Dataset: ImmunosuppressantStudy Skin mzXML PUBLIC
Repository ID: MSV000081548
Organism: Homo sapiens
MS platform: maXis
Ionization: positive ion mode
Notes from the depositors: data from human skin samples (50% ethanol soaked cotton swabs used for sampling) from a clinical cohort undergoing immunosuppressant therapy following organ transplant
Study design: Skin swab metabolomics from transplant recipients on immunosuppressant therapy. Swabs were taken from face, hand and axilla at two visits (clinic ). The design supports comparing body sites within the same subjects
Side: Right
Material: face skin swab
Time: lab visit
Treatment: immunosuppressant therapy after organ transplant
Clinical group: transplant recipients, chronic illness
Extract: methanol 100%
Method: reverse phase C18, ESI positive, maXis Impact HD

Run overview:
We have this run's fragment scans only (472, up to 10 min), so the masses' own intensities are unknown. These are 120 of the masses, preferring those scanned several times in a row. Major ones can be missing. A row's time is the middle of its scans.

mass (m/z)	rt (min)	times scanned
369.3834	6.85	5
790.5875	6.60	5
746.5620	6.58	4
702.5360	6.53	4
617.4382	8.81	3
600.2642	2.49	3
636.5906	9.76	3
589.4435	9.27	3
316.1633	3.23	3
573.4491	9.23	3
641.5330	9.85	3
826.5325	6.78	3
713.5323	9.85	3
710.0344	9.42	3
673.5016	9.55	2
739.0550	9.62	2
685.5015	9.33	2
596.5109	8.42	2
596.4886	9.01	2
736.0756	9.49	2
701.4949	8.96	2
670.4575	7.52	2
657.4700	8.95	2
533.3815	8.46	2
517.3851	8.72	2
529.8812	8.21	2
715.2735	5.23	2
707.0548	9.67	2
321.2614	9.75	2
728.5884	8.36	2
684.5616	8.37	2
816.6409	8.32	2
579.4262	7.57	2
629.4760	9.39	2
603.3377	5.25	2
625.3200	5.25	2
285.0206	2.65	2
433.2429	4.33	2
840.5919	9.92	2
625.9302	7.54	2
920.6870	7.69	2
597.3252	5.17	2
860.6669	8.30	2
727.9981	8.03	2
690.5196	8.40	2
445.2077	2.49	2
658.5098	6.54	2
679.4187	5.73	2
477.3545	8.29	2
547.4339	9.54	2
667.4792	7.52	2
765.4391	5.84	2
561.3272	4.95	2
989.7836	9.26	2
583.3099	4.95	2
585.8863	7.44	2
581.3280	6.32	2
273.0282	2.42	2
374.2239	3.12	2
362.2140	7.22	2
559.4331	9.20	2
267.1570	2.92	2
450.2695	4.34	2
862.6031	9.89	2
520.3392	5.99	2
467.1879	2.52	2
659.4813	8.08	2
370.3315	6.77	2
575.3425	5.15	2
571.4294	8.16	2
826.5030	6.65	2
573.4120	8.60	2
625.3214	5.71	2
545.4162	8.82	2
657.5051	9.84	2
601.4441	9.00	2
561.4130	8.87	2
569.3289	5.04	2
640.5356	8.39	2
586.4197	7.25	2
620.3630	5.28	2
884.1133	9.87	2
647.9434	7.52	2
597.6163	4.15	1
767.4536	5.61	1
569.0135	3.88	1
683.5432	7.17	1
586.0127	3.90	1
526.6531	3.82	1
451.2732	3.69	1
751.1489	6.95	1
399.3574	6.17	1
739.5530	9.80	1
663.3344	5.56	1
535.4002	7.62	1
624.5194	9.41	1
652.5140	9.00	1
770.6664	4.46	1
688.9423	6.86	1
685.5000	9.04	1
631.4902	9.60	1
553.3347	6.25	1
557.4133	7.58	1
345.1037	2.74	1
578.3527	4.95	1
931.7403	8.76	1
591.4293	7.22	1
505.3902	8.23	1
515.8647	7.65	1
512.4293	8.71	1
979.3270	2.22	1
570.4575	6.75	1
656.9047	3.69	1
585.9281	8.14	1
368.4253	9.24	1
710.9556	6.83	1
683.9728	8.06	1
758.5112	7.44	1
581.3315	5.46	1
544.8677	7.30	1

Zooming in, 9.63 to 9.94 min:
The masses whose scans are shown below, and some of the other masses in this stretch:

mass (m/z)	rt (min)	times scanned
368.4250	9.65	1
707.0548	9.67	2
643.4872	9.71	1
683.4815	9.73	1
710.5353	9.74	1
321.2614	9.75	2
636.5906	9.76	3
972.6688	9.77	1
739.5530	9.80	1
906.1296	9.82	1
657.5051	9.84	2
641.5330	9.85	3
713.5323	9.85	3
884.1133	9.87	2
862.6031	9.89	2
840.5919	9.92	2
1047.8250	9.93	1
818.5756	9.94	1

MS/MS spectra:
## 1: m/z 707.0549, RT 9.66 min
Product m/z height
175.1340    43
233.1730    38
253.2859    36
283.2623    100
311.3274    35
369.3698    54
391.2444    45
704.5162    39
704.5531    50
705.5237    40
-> No confident formula. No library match.

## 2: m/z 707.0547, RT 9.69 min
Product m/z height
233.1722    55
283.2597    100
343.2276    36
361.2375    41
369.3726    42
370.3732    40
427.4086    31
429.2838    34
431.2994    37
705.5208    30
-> No confident formula. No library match.

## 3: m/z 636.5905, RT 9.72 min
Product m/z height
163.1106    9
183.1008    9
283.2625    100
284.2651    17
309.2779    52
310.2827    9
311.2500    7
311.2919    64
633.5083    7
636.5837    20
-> Best ion formula, uncertain: C40H78NO4+.
Fragment ions:
- m/z 183.1008 C10H15O3+
- m/z 283.2625 C18H35O2+
- m/z 309.2779 C20H37O2+

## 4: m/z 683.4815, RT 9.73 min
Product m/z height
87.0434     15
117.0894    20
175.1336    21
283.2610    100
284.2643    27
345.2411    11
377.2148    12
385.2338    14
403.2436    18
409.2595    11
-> Small ions: 87.0434 C4H7O2+. No confident formula. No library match.

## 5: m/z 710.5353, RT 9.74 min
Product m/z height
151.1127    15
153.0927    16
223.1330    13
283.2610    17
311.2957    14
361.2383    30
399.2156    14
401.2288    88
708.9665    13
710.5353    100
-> Small ions: 151.1127 C10H15O+. No confident formula. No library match.

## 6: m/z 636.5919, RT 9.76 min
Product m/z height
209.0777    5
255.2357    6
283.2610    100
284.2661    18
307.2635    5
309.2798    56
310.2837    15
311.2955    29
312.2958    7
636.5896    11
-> Best ion formula, uncertain: C40H78NO4+. This scan alone may not settle the call.

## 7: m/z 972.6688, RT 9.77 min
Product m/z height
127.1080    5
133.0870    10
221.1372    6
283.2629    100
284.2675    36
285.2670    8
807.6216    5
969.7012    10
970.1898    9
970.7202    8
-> Best ion formula, uncertain: C56H95NO10P+.
Fragment ions:
- m/z 283.2629 C18H35O2+

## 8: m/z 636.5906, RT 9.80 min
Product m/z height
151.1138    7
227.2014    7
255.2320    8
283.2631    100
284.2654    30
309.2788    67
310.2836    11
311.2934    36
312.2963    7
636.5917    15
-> Likely formula C40H78NO4 ([M]+, ion C40H78NO4+).
Ranked candidates for C40H78NO4 [M]+:
- CCCCCCCCC=CCCCCCCCC(=O)OCC[N+](C)(C)CCOC(=O)CCCCCCCCCCCCCCC (in silico) 0.21
- none of these 0.79
Fragment ions:
- m/z 227.2014 C14H27O2+
- m/z 255.2320 C16H31O2+
- m/z 283.2631 C18H35O2+
- m/z 309.2788 C20H37O2+
- m/z 311.2934 C20H39O2+
- m/z 636.5917 C40H78NO4+ (precursor)

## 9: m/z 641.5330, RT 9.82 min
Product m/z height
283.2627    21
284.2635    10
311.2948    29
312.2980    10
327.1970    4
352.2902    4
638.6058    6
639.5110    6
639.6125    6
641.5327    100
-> Best ion formula, uncertain: C38H73O7+. This scan alone may not settle the call.

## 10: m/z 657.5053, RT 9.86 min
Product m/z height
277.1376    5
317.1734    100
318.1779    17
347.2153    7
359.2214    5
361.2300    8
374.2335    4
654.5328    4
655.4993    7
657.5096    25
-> Best ion formula, uncertain: C36H74KO7+. Another ion of the same compound would help confirm this.
Fragment ions:
- m/z 347.2153 C23H32K+
- m/z 361.2300 C24H34K+
- m/z 657.5096 C36H74KO7+ (precursor)

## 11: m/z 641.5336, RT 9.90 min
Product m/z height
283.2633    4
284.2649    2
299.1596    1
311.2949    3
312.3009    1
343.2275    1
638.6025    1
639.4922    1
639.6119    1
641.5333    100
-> Best ion formula, uncertain: C38H73O7+.

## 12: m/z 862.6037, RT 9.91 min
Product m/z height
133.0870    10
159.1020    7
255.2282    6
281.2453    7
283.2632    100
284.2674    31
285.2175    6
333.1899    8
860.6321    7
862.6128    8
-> Small ions: 159.1020 C8H15O3+. No confident formula. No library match.

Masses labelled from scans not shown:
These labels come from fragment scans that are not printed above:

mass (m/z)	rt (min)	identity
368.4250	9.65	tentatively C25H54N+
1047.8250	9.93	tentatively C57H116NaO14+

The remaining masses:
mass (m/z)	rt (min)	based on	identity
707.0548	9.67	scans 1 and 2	unknown
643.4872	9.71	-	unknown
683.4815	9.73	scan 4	unknown
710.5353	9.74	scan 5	unknown
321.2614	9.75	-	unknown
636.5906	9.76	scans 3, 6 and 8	probably C40H78NO4 [M]+
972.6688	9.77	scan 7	tentatively C56H95NO10P+
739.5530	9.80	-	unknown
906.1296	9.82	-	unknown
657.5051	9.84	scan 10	tentatively C36H74KO7+
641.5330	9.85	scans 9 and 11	tentatively C38H73O7+
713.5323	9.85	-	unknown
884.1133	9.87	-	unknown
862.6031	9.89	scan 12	unknown
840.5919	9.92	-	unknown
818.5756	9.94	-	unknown